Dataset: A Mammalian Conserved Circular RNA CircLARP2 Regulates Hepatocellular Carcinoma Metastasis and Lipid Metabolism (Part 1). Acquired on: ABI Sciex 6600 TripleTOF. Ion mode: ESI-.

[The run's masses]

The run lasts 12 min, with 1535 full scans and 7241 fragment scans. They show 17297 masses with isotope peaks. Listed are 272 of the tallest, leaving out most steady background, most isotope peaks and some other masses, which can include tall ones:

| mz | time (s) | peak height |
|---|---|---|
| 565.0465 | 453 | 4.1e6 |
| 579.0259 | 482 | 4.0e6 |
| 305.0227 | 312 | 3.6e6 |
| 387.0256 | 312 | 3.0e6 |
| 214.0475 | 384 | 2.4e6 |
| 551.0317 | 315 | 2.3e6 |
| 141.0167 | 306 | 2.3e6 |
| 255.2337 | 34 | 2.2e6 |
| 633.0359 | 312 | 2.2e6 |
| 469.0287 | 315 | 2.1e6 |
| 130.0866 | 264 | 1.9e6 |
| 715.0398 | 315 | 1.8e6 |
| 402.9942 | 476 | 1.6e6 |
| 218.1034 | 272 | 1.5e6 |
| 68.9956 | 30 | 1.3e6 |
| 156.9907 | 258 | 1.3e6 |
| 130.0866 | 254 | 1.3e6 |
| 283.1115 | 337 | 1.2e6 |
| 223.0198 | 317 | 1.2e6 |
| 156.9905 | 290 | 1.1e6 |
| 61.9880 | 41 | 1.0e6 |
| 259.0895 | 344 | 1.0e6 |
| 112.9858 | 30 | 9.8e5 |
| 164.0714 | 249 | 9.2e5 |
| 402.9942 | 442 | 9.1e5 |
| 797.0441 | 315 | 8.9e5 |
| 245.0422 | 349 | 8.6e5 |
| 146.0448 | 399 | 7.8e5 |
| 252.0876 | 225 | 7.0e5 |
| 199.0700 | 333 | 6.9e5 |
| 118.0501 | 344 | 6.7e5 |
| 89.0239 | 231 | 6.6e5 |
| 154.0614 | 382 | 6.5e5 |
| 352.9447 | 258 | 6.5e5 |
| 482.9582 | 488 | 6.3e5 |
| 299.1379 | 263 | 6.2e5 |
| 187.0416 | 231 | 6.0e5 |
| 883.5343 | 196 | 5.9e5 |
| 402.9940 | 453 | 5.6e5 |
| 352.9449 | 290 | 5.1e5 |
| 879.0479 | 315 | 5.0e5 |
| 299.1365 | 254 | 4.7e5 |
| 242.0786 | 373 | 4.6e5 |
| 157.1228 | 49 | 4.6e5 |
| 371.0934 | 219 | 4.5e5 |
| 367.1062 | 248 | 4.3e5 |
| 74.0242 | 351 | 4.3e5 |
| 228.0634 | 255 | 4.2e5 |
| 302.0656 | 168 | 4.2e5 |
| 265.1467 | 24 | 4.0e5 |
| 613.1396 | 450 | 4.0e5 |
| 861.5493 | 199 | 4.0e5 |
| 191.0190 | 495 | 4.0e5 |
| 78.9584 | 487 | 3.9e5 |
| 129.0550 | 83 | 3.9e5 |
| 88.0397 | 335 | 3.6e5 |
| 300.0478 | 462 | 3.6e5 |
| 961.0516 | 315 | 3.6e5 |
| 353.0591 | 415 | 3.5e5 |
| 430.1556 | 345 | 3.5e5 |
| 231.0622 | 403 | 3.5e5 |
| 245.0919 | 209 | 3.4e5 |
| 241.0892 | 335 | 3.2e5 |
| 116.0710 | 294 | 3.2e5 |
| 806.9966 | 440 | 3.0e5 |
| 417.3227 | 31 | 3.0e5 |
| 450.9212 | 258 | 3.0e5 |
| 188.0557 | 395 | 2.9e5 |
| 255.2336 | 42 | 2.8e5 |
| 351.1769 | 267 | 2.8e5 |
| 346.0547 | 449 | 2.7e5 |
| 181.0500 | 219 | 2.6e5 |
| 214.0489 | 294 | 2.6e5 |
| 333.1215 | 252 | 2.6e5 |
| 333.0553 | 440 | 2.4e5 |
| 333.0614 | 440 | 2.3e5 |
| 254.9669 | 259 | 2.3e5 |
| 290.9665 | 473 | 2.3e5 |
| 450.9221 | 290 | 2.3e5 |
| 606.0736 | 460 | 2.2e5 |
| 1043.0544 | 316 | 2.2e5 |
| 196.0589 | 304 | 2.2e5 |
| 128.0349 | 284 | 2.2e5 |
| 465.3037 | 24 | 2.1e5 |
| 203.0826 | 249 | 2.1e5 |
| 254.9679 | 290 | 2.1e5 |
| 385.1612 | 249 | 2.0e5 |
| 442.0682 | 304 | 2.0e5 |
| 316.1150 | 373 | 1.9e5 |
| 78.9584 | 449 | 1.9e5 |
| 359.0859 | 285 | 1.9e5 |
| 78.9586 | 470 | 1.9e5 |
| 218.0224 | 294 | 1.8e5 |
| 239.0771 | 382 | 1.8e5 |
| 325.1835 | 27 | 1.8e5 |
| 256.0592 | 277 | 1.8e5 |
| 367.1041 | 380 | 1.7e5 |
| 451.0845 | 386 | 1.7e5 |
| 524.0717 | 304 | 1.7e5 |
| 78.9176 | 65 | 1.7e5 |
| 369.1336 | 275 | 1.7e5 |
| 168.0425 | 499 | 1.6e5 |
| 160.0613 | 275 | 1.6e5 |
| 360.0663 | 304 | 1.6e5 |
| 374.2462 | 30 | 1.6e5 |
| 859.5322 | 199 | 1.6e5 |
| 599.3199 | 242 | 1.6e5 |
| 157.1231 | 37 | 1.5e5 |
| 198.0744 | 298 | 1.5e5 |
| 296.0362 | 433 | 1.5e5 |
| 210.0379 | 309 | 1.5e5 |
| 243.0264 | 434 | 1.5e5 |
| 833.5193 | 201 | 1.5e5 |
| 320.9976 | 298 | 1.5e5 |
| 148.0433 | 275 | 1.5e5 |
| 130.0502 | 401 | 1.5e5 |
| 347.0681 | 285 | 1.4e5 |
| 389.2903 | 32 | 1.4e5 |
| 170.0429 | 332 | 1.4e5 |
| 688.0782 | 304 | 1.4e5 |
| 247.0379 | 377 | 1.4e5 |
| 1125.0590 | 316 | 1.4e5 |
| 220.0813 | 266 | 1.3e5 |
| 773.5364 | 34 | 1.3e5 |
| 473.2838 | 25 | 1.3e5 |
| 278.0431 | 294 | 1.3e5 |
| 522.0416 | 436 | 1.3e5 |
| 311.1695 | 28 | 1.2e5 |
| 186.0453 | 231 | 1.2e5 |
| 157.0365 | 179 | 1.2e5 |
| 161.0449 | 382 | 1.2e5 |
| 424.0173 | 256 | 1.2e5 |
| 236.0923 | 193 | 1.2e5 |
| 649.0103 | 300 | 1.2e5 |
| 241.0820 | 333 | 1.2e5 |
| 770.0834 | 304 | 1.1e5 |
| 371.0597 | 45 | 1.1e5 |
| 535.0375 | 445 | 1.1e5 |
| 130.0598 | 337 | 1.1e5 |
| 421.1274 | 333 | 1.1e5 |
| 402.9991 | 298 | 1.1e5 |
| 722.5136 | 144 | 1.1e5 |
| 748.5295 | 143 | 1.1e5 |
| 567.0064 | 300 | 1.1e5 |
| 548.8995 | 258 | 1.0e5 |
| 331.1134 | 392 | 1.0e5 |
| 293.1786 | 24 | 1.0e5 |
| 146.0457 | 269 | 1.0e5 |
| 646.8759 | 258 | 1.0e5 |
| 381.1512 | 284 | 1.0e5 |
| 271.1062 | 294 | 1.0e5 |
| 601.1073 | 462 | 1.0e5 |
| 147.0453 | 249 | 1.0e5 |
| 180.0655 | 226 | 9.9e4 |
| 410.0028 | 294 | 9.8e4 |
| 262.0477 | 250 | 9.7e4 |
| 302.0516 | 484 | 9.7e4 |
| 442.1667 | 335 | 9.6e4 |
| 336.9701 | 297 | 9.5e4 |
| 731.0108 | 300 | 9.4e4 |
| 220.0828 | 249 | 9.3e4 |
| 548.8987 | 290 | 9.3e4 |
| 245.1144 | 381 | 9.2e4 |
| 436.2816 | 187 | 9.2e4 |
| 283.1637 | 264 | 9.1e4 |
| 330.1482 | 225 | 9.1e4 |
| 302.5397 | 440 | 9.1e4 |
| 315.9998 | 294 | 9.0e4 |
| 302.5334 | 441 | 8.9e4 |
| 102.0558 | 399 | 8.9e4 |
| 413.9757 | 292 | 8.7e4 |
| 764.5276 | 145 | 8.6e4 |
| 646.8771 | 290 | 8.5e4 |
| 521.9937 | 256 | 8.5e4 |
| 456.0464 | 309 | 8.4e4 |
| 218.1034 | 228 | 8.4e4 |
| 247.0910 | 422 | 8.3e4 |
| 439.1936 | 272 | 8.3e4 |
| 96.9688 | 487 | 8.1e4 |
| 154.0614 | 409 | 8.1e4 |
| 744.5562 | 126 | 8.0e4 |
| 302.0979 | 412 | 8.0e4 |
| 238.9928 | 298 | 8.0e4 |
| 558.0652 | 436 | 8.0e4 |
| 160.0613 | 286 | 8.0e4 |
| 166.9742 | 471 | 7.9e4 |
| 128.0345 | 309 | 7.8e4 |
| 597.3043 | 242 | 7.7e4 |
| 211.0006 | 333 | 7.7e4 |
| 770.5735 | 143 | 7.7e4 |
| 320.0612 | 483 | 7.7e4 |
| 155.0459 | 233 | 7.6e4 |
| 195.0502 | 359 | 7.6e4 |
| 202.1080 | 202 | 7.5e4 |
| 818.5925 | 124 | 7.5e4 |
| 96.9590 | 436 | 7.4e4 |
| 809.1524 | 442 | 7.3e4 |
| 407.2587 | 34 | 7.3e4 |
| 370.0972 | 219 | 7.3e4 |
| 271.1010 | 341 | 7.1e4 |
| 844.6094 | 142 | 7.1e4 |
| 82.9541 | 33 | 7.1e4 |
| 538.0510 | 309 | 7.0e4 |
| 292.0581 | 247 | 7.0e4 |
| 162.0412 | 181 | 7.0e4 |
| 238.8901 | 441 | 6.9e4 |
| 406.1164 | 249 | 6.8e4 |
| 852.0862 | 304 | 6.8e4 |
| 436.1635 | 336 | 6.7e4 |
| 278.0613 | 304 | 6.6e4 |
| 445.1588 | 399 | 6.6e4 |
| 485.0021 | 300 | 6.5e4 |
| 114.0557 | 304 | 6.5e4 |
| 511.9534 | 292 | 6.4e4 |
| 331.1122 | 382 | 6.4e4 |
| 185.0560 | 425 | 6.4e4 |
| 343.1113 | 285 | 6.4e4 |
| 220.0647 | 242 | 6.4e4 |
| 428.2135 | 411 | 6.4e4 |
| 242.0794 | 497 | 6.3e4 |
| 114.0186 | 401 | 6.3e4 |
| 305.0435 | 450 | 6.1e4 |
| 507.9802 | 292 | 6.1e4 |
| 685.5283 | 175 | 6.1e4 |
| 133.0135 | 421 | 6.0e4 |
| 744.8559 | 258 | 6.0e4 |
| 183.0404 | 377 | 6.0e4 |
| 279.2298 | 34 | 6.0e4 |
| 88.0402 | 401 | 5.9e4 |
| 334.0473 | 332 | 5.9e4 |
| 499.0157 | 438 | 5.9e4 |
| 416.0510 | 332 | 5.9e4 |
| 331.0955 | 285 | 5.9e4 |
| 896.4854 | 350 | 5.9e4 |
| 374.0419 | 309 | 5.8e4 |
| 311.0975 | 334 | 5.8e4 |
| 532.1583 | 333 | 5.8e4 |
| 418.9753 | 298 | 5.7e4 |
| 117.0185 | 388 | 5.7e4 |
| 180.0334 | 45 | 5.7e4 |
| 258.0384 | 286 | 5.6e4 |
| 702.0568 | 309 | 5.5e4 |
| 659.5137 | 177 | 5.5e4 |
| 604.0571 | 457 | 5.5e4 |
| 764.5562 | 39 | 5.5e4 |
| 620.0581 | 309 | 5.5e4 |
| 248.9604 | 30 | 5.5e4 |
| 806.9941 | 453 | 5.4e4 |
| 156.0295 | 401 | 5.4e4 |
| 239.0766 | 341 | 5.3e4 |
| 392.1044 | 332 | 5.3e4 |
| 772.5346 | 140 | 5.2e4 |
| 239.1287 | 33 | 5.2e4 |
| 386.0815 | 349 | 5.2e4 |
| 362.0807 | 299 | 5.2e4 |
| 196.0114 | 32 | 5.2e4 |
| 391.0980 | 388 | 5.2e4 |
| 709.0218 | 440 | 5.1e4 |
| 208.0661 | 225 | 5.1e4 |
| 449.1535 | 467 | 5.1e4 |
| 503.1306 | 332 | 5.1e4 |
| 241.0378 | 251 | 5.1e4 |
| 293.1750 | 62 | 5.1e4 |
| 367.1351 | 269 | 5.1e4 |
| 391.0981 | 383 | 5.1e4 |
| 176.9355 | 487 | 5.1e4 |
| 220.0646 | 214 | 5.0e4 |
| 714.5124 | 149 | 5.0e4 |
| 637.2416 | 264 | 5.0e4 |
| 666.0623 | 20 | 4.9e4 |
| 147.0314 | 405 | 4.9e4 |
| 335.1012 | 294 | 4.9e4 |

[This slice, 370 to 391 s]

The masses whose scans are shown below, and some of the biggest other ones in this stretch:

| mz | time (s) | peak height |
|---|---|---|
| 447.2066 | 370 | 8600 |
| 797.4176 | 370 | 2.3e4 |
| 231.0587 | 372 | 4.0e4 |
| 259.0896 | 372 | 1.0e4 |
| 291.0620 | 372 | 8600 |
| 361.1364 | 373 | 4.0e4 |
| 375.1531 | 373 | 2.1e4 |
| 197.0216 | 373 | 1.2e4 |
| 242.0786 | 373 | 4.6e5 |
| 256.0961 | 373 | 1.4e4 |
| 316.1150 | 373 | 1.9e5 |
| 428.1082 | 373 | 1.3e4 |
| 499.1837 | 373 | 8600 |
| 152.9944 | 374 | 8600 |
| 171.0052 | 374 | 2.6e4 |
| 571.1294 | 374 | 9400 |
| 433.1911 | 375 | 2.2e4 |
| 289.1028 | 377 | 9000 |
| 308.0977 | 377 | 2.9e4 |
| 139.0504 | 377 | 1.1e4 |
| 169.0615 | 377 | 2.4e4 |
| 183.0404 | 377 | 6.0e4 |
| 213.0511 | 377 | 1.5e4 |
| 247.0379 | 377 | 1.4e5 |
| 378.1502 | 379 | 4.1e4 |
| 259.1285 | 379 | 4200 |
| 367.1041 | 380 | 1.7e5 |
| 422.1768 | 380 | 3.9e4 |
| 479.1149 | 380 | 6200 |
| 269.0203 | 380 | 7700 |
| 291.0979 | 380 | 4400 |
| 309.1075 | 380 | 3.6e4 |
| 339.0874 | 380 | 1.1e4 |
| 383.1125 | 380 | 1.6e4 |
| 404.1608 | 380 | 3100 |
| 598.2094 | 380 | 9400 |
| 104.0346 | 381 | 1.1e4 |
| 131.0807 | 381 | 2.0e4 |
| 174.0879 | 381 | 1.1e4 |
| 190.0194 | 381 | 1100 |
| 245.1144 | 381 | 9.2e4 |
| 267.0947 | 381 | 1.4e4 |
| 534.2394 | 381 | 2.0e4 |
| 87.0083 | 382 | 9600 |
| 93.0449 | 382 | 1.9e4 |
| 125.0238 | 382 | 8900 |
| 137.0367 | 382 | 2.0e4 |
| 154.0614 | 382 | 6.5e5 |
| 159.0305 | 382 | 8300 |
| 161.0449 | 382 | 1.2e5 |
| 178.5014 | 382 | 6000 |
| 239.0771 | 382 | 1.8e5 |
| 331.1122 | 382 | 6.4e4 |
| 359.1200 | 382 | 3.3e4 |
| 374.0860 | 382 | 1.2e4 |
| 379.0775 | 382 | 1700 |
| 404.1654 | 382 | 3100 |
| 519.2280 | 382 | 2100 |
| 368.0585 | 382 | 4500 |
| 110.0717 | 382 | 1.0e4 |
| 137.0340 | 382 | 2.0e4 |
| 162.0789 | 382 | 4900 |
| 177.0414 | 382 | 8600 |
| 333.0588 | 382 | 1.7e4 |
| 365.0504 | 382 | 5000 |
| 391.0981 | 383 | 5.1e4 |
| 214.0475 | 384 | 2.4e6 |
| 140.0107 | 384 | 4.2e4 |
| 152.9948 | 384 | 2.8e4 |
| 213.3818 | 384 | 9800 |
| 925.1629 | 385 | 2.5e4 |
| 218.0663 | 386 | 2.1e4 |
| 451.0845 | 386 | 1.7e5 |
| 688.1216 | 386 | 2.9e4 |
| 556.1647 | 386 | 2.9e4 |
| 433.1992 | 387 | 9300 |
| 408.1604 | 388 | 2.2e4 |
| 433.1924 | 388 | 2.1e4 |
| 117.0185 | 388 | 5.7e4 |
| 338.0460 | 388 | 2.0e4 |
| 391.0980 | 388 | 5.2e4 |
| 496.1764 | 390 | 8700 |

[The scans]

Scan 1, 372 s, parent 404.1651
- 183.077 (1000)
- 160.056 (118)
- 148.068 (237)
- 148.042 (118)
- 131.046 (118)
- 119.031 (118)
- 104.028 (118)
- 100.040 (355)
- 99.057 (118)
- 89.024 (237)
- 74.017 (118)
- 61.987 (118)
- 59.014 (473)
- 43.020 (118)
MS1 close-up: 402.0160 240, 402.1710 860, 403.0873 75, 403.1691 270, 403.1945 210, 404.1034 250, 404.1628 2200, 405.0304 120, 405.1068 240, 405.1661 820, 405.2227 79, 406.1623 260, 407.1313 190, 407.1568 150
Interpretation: Fragments with one fitting formula: 100.040 C4H6NO2-, 99.057 C4H7N2O-, 89.024 C3H5O3-, 59.014 C2H3O2-, 43.020 C2H3O-.

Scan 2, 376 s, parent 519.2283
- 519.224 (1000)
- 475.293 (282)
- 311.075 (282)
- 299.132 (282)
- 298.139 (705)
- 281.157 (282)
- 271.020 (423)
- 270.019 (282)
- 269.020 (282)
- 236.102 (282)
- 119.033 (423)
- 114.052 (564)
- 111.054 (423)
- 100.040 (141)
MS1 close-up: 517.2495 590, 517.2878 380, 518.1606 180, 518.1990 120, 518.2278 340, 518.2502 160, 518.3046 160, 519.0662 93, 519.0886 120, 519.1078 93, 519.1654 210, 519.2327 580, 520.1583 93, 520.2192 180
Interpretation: Fragments with one fitting formula: 100.040 C4H6NO2-.

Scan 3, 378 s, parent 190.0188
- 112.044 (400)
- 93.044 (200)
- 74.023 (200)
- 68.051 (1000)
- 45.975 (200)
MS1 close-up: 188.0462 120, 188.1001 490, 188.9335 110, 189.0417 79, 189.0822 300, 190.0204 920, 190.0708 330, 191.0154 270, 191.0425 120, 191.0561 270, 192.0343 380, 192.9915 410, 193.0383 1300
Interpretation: Fragments with one fitting formula: 68.051 C4H6N-.

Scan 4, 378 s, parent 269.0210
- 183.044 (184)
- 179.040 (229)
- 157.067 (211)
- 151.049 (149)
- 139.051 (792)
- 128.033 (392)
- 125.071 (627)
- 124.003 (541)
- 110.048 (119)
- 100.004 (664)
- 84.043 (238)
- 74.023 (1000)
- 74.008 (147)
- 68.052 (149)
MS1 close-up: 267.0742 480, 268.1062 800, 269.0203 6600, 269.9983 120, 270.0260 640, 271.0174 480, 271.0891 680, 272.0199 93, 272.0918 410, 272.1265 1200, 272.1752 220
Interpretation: Likely formula C8H12N2O5S ([M+Na-2H]-, ion C8H10N2NaO5S-). Another ion of the same compound would help confirm this. (p = 0.92).
Peak formulas, by exact mass:
151.049 C5H8N2NaO2- (C3H2O3S lost)
139.051 C6H7N2O2- (C2H3NaO3S lost)
128.033 C3H7NNaO3- (C5H3NO2S lost)
125.071 C6H9N2O- (C2HNaO4S lost)
100.004 C3H2NO3- (C5H8NNaO2S lost)
84.043 C2H7NNaO- (C6H3NO4S lost)
74.023 C2H4NO2- (C6H6NNaO3S lost)
74.008 C2H4NS- (C6H6NNaO5 lost)

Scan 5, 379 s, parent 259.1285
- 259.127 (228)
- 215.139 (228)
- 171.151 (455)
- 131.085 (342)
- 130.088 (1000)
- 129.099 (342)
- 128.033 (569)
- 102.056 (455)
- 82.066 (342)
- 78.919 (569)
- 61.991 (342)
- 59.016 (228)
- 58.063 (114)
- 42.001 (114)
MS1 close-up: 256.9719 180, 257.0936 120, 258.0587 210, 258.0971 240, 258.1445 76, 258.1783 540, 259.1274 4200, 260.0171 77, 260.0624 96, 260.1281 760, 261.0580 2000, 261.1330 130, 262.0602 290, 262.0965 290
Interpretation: Best ion formula, uncertain: C11H19N2O5-. Some main peaks are unassigned, so the spectrum may be mixed.

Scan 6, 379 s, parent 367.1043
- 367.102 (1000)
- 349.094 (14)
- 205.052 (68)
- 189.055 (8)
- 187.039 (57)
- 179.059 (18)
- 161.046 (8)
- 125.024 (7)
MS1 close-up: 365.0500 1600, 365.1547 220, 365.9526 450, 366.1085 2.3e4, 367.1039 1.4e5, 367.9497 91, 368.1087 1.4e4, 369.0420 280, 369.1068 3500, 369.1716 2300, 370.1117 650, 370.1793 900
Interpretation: Ion formula C17H19O9-; adduct and structure open. This scan alone may not settle the call. (p = 0.92).
Peak formulas, by exact mass:
367.102 precursor
349.094 C17H17O8- (H2O lost)
205.052 C11H9O4- (C6H10O5 lost)
189.055 C11H9O3- (C6H10O6 lost)
187.039 C11H7O3- (C6H12O6 lost)
161.046 C6H9O5-
125.024 C6H5O3-

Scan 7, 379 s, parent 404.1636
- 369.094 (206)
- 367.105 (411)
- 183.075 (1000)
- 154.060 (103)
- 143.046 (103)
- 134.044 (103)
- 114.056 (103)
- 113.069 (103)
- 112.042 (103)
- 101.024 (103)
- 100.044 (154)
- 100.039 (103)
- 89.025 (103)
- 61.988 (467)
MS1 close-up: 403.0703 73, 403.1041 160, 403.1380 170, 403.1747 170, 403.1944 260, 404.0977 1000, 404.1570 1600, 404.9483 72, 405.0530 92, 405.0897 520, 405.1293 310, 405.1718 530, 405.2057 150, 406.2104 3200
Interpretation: Best ion formula, uncertain: C16H26N3O9-. Another ion of the same compound would help confirm this. (p = 0.62).
Peak formulas, by exact mass:
143.046 C5H7N2O3-
114.056 C5H8NO2-
101.024 C4H5O3-
89.025 C3H5O3-

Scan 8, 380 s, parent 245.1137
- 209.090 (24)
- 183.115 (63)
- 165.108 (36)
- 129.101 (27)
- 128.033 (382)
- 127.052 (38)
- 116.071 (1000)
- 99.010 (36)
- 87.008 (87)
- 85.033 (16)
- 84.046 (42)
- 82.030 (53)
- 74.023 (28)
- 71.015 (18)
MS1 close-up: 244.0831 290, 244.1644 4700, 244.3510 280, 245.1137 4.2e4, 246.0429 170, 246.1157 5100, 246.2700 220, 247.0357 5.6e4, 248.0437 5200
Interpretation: Ion formula C10H17N2O5-; adduct and structure open. (p = 1.00). Class: Carboxylic acids and derivatives.
Peak formulas, by exact mass:
183.115 C9H15N2O2- (CH2O3 lost)
116.071 C5H10NO2- (C5H7NO3 lost)
87.008 C3H3O3- (C7H14N2O2 lost)
84.046 C4H6NO- (C6H11NO4 lost)
82.030 C4H4NO- (C6H13NO4 lost)

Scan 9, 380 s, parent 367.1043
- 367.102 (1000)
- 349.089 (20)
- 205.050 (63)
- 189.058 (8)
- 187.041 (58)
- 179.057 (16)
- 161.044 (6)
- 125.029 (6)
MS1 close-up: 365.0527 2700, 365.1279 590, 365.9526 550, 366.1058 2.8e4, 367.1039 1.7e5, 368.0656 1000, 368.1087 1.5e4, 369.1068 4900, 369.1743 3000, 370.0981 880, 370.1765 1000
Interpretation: Precursor loses C6H10O5 to 205.050, C6H12O6 to 187.041.

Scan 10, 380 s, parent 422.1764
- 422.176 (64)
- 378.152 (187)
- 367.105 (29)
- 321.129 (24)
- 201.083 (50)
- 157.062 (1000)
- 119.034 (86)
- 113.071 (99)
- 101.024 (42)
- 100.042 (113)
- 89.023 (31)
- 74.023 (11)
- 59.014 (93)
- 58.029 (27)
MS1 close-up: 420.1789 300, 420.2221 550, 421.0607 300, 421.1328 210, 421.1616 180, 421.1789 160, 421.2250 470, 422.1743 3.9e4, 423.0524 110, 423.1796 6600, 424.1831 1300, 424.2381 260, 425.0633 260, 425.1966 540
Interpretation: Likely formula C16H29N3O10 ([M-H]-, ion C16H28N3O10-). (p = 0.99).
Candidates for C16H29N3O10 [M-H]-, with the chance of each:
CC(=O)NC1C(OC(C)C(N)C(=O)NC(C(=O)O)C(C)O)OC(CO)C(O)C1O (in silico) 0.16
CC(=O)NC1C(OC(C)C(NC(=O)C(N)C(C)O)C(=O)O)OC(CO)C(O)C1O (in silico) 0.05
other 0.79
Peak formulas, by exact mass:
422.176 precursor
378.152 C14H24N3O9- (C2H4O lost)
157.062 C6H9N2O3-
119.034 C4H7O4-
113.071 C5H9N2O-
101.024 C4H5O3-
100.042 C4H6NO2-
59.014 C2H3O2-

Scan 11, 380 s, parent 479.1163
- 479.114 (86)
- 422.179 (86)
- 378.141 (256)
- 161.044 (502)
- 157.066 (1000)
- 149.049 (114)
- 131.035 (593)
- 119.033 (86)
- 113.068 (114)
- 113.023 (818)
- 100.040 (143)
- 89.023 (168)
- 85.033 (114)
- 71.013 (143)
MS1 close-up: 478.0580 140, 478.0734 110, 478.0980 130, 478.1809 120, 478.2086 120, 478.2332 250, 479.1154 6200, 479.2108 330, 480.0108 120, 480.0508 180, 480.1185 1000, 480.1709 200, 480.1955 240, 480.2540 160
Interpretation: Best ion formula, uncertain: C16H28ClO14-. Another ion of the same compound would help confirm this. (p = 0.71).
Peak formulas, by exact mass:
479.114 precursor
161.044 C6H9O5-
157.066 C11H9O-
131.035 C5H7O4-
113.023 C5H5O3-
71.013 C3H3O2-

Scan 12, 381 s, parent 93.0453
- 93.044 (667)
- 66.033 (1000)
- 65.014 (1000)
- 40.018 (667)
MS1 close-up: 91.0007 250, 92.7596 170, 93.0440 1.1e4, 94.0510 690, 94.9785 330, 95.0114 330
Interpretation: Ion formula C5H5N2-; adduct and structure open. This scan alone may not settle the call.

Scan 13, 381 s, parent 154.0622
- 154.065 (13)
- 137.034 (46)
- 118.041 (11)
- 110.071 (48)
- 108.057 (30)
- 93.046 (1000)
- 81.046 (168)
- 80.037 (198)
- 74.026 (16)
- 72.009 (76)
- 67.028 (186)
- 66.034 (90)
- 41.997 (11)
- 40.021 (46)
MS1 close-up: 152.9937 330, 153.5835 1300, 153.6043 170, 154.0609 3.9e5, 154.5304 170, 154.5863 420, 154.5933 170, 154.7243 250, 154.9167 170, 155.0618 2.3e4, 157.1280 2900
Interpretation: [M-H]- of histidine (C6H9N3O2); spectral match. NC(Cc1cnc[nH]1)C(=O)O.
Peak formulas, by exact mass:
118.041 C6H4N3- (2 H2O lost)
110.071 C5H8N3- (CO2 lost)
108.057 C5H6N3- (CH2O2 lost)
93.046 C5H5N2- (CH3NO2 lost)
81.046 C4H5N2- from *Cc1cnc[nH]1
74.026 C2H4NO2- glycinate
72.009 C2H2NO2- (C4H6N2 lost)
66.034 C4H4N- (C2H4N2O2 lost)

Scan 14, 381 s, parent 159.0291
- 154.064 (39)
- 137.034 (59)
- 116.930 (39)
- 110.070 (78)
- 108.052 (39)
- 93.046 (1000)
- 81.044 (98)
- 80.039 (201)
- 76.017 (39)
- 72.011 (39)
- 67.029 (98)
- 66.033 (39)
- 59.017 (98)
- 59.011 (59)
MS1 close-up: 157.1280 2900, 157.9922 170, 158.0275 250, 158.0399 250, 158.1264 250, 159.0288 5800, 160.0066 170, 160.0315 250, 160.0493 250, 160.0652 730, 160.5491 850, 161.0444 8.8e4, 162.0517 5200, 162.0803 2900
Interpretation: Best ion formula, uncertain: C6H7O5-. This scan alone may not settle the call. Some main peaks are unassigned, so the spectrum may be mixed.

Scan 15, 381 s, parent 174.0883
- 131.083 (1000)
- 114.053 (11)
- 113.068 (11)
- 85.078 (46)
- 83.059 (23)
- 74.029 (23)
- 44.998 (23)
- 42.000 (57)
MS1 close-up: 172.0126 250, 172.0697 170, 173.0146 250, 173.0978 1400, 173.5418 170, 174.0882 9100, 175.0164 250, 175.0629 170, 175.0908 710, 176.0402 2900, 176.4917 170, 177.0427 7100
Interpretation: [M-H]- of C6H13N3O3, probably Citrulline, NC(=O)NCCCC(N)C(=O)O. (p = 0.85).
Candidates for C6H13N3O3 [M-H]-, with the chance of each:
Citrulline, NC(=O)NCCCC(N)C(=O)O 0.85
other 0.15
Peak formulas, by exact mass:
131.083 C5H11N2O2- (HNCO lost)
85.078 C4H9N2- (C2H3NO3 lost)

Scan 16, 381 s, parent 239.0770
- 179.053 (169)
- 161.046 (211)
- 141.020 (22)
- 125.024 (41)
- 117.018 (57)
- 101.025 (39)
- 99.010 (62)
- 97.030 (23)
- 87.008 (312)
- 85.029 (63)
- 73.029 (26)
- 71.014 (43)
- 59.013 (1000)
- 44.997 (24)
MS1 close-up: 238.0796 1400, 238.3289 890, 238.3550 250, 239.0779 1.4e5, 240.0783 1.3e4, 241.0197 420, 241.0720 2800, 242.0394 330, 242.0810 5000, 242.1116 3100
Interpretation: Likely myo-Inositol, OC1C(O)C(O)C(O)C(O)C1O or a close isomer (C6H12O6, [M+CH3COO]-). (p = 0.71).
Peak formulas, by exact mass:
161.046 C6H9O5- (C2H6O3 lost)
125.024 C6H5O3-
99.010 C4H3O3-
87.008 C3H3O3- (C5H12O5 lost)
85.029 C4H5O2- (C4H10O6 lost)
71.014 C3H3O2- (C5H12O6 lost)
59.013 C2H3O2- (C6H12O6 lost)

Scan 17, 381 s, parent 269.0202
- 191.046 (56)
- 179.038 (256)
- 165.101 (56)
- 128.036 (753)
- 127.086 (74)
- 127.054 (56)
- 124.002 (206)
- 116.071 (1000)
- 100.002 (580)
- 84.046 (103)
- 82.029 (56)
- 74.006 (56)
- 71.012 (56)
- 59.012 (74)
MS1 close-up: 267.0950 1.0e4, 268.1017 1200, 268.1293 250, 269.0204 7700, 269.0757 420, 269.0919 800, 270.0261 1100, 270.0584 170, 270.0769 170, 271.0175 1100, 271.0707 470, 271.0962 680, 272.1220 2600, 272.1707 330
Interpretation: Likely formula C8H12N2O5S ([M+Na-2H]-, ion C8H10N2NaO5S-). (p = 0.87). Class: Carboxylic acids and derivatives. Another ion of the same compound would help confirm this.
Peak formulas, by exact mass:
128.036 C5H6NO3- (C3H4NNaO2S lost)
124.002 C3H3NNaO3- (C5H7NO2S lost)
116.071 C5H10NO2- (C3NNaO3S lost)
100.002 CH3NNaO3- (C7H7NO2S lost)
84.046 C4H6NO- (C4H4NNaO4S lost)
82.029 C4H4NO- (C4H6NNaO4S lost)
74.006 C2H4NS- (C6H6NNaO5 lost)
71.012 CH4NaO2- (C7H6N2O3S lost)

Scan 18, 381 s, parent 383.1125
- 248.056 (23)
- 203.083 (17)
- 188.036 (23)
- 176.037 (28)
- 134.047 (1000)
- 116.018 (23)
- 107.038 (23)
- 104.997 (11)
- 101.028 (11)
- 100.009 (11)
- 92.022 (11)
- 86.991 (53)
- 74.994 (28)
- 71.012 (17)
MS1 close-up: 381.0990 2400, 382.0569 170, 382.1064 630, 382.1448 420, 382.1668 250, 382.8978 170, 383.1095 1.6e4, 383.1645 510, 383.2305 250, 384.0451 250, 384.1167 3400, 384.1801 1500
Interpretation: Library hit: S-adenosylhomocysteine; C14H20N6O5S; [M-H]-; Nc1ncnc2c1ncn2C1OC(CSCCC(N)C(=O)O)C(O)C1O.
Peak formulas, by exact mass:
188.036 C10H6NO3- (C4H13N5O2S lost)
134.047 C5H4N5- deprotonated adenine
86.991 C3H3OS-

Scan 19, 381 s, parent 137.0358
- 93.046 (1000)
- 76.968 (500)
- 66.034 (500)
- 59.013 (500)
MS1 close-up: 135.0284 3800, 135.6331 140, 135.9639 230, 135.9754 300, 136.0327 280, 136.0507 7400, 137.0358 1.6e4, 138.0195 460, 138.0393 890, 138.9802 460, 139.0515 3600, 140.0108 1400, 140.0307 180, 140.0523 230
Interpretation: Ion formula C6H5N2O2-; adduct and structure open. Possibly formed in the source. (p = 1.00).
Peak formulas, by exact mass:
93.046 C5H5N2- (CO2 lost)
66.034 C4H4N- (C2HNO2 lost)
59.013 C2H3O2- (C4H2N2 lost)

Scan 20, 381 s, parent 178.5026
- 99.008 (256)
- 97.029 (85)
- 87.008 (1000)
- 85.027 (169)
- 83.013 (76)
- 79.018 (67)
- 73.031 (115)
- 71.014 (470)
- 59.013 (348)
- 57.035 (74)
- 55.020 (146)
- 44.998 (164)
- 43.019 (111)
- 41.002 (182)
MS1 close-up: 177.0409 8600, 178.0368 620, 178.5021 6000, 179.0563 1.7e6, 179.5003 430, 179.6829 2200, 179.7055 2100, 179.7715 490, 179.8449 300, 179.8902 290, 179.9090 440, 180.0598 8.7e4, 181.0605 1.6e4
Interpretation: Unknown. The spectrum may be mixed.

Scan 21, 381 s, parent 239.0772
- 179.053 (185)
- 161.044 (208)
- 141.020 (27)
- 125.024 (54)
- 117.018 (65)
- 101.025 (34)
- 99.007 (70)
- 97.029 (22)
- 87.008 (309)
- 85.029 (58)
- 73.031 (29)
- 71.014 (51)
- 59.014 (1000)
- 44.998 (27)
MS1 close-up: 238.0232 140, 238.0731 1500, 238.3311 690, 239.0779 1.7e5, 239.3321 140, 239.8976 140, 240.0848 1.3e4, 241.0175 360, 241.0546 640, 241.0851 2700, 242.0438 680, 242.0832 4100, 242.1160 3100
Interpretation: Likely myo-Inositol, OC1C(O)C(O)C(O)C(O)C1O or a close isomer (C6H12O6, [M+CH3COO]-). (p = 0.71).
Peak formulas, by exact mass:
161.044 C6H9O5- (C2H6O3 lost)
125.024 C6H5O3-
87.008 C3H3O3- (C5H12O5 lost)
85.029 C4H5O2- (C4H10O6 lost)
71.014 C3H3O2- (C5H12O6 lost)
59.014 C2H3O2- (C6H12O6 lost)

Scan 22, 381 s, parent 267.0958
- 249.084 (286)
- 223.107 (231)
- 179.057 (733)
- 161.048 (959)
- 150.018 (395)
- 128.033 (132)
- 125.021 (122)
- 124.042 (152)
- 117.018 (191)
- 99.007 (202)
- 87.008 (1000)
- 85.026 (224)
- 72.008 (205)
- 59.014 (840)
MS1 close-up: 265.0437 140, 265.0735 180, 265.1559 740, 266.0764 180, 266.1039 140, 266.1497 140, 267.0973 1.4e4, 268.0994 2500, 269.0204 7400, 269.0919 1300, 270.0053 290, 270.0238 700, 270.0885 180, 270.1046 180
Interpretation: Ion formula C10H16N2NaO5-; adduct and structure open. Another ion of the same compound would help confirm this. (p = 0.96).
Peak formulas, by exact mass:
249.084 C10H14N2NaO4- (H2O lost)
223.107 C9H16N2NaO3- (CO2 lost)
150.018 C5H5NNaO3- (C5H11NO2 lost)
128.033 C3H7NNaO3- (C7H9NO2 lost)
117.018 C2H6NaO4- (C8H10N2O lost)
99.007 C2H4NaO3- (C8H12N2O2 lost)
87.008 C3H3O3- (C7H13N2NaO2 lost)
85.026 C2H6NaO2- (C8H10N2O3 lost)
59.014 C2H3O2-

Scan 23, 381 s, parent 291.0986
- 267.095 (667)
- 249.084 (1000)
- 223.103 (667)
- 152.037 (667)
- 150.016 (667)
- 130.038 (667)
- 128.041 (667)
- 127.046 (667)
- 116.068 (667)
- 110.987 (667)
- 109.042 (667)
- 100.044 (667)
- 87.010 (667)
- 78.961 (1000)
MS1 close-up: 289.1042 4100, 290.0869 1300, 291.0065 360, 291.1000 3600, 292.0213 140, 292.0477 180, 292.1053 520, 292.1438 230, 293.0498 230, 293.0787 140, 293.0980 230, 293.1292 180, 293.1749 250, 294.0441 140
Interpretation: Best ion formula, uncertain: C14H15N2O5-. Another ion of the same compound would help confirm this. Some main peaks are unassigned, so the spectrum may be mixed.

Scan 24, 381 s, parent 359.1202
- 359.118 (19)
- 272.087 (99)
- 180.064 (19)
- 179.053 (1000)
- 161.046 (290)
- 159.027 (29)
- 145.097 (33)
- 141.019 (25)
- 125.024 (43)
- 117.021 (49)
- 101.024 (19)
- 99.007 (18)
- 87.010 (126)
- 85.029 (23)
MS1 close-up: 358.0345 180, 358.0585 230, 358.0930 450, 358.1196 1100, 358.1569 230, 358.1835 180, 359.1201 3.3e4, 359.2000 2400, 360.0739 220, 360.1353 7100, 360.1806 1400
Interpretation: Elutes with scan 16, and together they fit one molecule, C6H12O6, as [M+CH3COO]- there and [2M-H]- here. Without that clue: Formula candidates: C13H19N4O8-, score 0.15. Fragments with one fitting formula: 87.010 C3H3O3-.

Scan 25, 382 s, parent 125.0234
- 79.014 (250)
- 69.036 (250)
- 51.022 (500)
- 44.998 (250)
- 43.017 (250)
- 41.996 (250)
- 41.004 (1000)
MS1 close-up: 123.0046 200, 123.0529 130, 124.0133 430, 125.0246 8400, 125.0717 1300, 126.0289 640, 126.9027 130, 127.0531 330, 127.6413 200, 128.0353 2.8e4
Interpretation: Ion formula C6H5O3-; adduct and structure open.

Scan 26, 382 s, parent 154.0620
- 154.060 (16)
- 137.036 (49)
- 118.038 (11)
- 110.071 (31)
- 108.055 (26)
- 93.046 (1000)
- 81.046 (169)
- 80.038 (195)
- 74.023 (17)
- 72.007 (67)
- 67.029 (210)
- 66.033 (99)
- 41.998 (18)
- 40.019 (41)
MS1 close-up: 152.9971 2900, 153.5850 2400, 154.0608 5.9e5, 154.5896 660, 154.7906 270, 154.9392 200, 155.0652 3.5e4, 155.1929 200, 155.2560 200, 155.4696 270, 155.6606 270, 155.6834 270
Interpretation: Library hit: histidine; C6H9N3O2; [M-H]-; NC(Cc1cnc[nH]1)C(=O)O.
Peak formulas, by exact mass:
137.036 C6H5N2O2- (NH3 lost)
110.071 C5H8N3- (CO2 lost)
93.046 C5H5N2- (CH3NO2 lost)
81.046 C4H5N2- from *Cc1cnc[nH]1
74.023 C2H4NO2- glycinate
67.029 C3H3N2- (C3H5NO2 lost)

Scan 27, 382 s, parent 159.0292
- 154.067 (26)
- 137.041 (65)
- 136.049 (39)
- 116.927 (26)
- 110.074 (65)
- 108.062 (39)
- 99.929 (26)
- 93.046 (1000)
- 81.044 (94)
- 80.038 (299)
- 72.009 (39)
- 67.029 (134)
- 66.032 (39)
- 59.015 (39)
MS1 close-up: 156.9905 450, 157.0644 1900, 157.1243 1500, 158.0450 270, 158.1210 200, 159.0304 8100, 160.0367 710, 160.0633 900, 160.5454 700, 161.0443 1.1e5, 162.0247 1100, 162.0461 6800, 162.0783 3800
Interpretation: Ion formula C6H7O5-; adduct and structure open. This scan alone may not settle the call. Some main peaks are unassigned, so the spectrum may be mixed.

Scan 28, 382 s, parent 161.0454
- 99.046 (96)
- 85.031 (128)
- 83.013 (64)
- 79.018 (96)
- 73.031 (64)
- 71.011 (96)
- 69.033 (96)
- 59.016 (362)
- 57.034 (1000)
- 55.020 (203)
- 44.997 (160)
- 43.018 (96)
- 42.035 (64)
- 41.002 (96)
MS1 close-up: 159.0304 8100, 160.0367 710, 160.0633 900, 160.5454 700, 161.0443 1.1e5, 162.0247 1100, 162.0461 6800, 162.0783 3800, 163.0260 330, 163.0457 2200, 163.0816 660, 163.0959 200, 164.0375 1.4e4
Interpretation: Elutes with scan 16, whose fragments include this mass, so it may be a piece broken off in the ion source. Without that clue: Likely formula C6H10O5 ([M-H]-, ion C6H9O5-). (p = 0.85).
Candidates for C6H10O5 [M-H]-, with the chance of each:
5,6-dihydroxy-2-oxohexanoic acid, O=C(O)C(=O)CCC(O)CO 0.07
1,6-anhydro-b-glucose, OC1C2COC(O2)C(O)C1O 0.04
3-hydroxy-5-(hydroxymethyl)oxolane-3-carboxylic acid, O=C(O)C1(O)COC(CO)C1 0.03
other 0.86
Peak formulas, by exact mass:
99.046 C5H7O2- (CH2O3 lost)
83.013 C4H3O2- (C2H6O3 lost)
79.018 C5H3O-
73.031 C3H5O2- (C3H4O3 lost)
57.034 C3H5O- (C3H4O4 lost)
55.020 C3H3O- (C3H6O4 lost)
44.997 CHO2- (C5H8O3 lost)
43.018 C2H3O- (C4H6O4 lost)
41.002 C2HO- (C4H8O4 lost)

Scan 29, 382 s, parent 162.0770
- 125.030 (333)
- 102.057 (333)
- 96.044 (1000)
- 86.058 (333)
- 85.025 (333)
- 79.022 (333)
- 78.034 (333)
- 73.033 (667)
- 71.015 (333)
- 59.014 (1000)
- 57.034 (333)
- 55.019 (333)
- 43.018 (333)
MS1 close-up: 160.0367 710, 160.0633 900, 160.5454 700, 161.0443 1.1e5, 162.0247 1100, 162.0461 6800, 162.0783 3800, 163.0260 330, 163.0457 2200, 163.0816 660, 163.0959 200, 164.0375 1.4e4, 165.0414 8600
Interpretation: Ion formula C6H12NO4-; adduct and structure open. (p = 0.94).
Peak formulas, by exact mass:
102.057 C4H8NO2- (C2H4O2 lost)
96.044 C5H6NO-
78.034 C5H4N-
59.014 C2H3O2- (C4H9NO2 lost)
57.034 C3H5O- (C3H7NO3 lost)
55.019 C3H3O- (C3H9NO3 lost)
43.018 C2H3O- (C4H9NO3 lost)

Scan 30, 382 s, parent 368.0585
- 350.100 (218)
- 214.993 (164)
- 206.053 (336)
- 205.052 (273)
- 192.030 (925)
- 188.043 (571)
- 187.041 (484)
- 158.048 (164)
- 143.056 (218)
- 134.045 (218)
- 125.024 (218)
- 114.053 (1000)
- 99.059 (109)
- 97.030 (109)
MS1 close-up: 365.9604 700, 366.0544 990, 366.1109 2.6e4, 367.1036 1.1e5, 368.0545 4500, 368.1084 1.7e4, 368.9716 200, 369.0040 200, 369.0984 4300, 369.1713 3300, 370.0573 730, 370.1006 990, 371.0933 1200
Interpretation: Fragments with one fitting formula: 97.030 C5H5O2-.

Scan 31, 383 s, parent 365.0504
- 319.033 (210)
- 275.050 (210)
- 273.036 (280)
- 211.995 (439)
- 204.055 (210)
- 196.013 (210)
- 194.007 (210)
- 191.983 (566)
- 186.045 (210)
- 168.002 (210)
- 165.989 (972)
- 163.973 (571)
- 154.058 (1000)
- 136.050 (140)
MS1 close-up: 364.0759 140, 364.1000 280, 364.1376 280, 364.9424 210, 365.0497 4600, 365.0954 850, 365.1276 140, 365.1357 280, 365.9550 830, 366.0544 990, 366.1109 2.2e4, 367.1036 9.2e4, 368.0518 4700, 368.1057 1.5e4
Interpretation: Best ion formula, uncertain: C8H19N2O10P2-. Another ion of the same compound would help confirm this. (p = 0.56).
Peak formulas, by exact mass:
211.995 C4H7NO7P- (C4H12NO3P lost)
204.055 C4H16NO4P2- (C4H3NO6 lost)
191.983 CH8NO6P2- (C7H11NO4 lost)
186.045 C4H14NO3P2- (C4H5NO7 lost)

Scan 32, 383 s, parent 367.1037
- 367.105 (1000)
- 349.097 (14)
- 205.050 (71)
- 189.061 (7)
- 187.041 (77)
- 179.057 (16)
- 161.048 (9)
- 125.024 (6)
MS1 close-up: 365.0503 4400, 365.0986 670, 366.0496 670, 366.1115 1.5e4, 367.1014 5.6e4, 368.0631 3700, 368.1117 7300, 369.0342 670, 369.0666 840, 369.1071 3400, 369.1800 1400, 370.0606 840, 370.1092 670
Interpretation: Precursor loses C6H10O5 to 205.050, C6H12O6 to 187.041.

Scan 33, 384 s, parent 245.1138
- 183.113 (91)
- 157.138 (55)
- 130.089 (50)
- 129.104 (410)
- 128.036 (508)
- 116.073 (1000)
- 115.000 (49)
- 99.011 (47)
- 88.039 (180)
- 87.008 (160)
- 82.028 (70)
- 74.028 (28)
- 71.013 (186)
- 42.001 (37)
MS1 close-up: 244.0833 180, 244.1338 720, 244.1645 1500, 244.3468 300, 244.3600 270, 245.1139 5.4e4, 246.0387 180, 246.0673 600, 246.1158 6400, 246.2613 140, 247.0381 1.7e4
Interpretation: Ion formula C10H17N2O5-; adduct and structure open. (p = 0.98).
Peak formulas, by exact mass:
183.113 C9H15N2O2- (CH2O3 lost)
129.104 C6H13N2O- (C4H4O4 lost)
116.073 C5H10NO2- (C5H7NO3 lost)
87.008 C3H3O3- (C7H14N2O2 lost)
71.013 C3H3O2- (C7H14N2O3 lost)

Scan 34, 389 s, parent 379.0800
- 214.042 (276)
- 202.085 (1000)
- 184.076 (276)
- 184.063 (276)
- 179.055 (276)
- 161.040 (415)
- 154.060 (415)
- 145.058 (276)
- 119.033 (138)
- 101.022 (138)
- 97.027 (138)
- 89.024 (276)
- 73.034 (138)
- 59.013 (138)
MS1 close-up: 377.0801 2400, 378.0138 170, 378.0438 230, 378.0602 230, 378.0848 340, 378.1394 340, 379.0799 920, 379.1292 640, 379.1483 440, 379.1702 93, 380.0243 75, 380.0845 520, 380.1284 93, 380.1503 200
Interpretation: Fragments with one fitting formula: 89.024 C3H5O3-, 59.013 C2H3O2-. The spectrum may be mixed.

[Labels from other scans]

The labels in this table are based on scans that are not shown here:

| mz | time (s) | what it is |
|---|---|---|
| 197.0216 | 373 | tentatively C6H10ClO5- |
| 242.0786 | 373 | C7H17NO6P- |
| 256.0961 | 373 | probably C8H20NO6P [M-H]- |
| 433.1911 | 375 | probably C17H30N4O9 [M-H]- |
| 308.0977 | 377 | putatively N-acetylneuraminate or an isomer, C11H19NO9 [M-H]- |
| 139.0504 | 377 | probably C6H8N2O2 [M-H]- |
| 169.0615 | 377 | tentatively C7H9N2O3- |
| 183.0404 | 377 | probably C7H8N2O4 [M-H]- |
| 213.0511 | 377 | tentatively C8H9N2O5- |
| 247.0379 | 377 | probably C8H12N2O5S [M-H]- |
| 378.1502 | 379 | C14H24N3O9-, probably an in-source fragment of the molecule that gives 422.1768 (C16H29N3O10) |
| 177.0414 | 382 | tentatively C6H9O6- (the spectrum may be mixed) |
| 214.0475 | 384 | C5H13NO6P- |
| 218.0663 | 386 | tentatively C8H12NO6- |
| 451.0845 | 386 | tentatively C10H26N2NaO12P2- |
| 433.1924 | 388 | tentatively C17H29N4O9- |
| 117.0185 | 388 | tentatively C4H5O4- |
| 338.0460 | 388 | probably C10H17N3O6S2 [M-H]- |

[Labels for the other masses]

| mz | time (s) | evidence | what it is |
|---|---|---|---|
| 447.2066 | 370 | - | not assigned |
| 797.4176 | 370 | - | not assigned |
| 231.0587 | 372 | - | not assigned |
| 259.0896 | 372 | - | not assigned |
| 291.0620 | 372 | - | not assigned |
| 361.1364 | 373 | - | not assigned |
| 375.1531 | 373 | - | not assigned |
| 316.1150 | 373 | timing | probably [M+CH3COO]- of the molecule that gives 256.0961 (C8H20NO6P) |
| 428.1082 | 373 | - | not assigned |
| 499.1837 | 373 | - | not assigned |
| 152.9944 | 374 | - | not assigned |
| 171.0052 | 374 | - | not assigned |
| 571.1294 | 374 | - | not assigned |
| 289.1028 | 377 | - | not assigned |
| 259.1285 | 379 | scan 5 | tentatively C11H19N2O5- (the spectrum may be mixed) |
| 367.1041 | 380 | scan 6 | probably C17H19O9- |
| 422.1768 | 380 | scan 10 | probably C16H29N3O10 [M-H]- |
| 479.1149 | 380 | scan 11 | tentatively C16H28ClO14- |
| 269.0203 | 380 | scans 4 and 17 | probably C8H12N2O5S [M+Na-2H]- |
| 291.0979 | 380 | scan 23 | tentatively C14H15N2O5- (the spectrum may be mixed) |
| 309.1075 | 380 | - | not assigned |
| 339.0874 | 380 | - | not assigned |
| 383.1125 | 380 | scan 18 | putatively S-adenosylhomocysteine, C14H20N6O5S [M-H]- |
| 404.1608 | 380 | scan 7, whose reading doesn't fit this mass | not assigned |
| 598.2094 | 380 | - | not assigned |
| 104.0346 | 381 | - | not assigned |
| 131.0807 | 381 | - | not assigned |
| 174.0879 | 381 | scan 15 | likely Citrulline, C6H13N3O3 [M-H]- |
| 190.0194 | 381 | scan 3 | not assigned |
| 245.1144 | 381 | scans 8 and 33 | C10H17N2O5- |
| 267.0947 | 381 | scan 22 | probably C10H16N2NaO5- |
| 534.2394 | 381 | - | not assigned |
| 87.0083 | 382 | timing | probably an in-source fragment of the molecule that gives 239.0771 (likely myo-Inositol or an isomer) |
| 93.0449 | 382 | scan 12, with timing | C5H5N2-, probably an in-source fragment of the molecule that gives 154.0614 (putatively histidine) |
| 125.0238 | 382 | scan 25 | probably C6H5O3- |
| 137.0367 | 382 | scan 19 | C6H5N2O2- |
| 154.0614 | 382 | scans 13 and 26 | putatively histidine, C6H9N3O2 [M-H]- |
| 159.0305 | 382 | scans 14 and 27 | tentatively C6H7O5- (the spectrum may be mixed) |
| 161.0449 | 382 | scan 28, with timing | C6H9O5-, probably an in-source fragment of the molecule that gives 239.0771 (likely myo-Inositol or an isomer) |
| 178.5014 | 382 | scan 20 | not assigned |
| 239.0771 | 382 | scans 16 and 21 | likely myo-Inositol or an isomer, C6H12O6 [M+CH3COO]- |
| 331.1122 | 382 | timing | probably [2M+Na-2H]- of the molecule that gives 154.0614 (putatively histidine) |
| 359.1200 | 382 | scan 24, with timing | probably [2M-H]- of the molecule that gives 239.0771 (likely myo-Inositol or an isomer) |
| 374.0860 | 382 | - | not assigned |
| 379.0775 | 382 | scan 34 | not assigned |
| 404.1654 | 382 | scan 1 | not assigned |
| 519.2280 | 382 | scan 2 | not assigned |
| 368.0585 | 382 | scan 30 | not assigned |
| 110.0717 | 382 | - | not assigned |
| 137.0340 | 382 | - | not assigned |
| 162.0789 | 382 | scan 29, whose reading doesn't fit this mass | not assigned |
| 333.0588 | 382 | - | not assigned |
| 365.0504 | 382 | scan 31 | tentatively C8H19N2O10P2- |
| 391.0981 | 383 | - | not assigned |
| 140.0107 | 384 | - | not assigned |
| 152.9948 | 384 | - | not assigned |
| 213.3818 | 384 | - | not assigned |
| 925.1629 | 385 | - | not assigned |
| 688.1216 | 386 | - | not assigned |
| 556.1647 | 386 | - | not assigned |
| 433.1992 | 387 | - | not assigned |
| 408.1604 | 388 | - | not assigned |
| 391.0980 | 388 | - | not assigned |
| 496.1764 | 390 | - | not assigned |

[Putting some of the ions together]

- At 373 s, 2 masses probably come from one molecule, C8H20NO6P: 256.0961 [M-H]- and 316.1150 [M+CH3COO]-.
- At 380 s, 2 masses probably come from one molecule, C16H29N3O10: 422.1768 [M-H]- and 378.1502 fragment.
- At 382 s, 3 masses probably come from one molecule, putatively histidine (C6H9N3O2): 154.0614 [M-H]-, 331.1122 [2M+Na-2H]- and 93.0449 fragment.
- At 382 s, 4 masses probably come from one molecule, likely myo-Inositol or an isomer (C6H12O6): 239.0771 [M+CH3COO]-, 359.1200 [2M-H]-, 87.0083 fragment and 161.0449 fragment.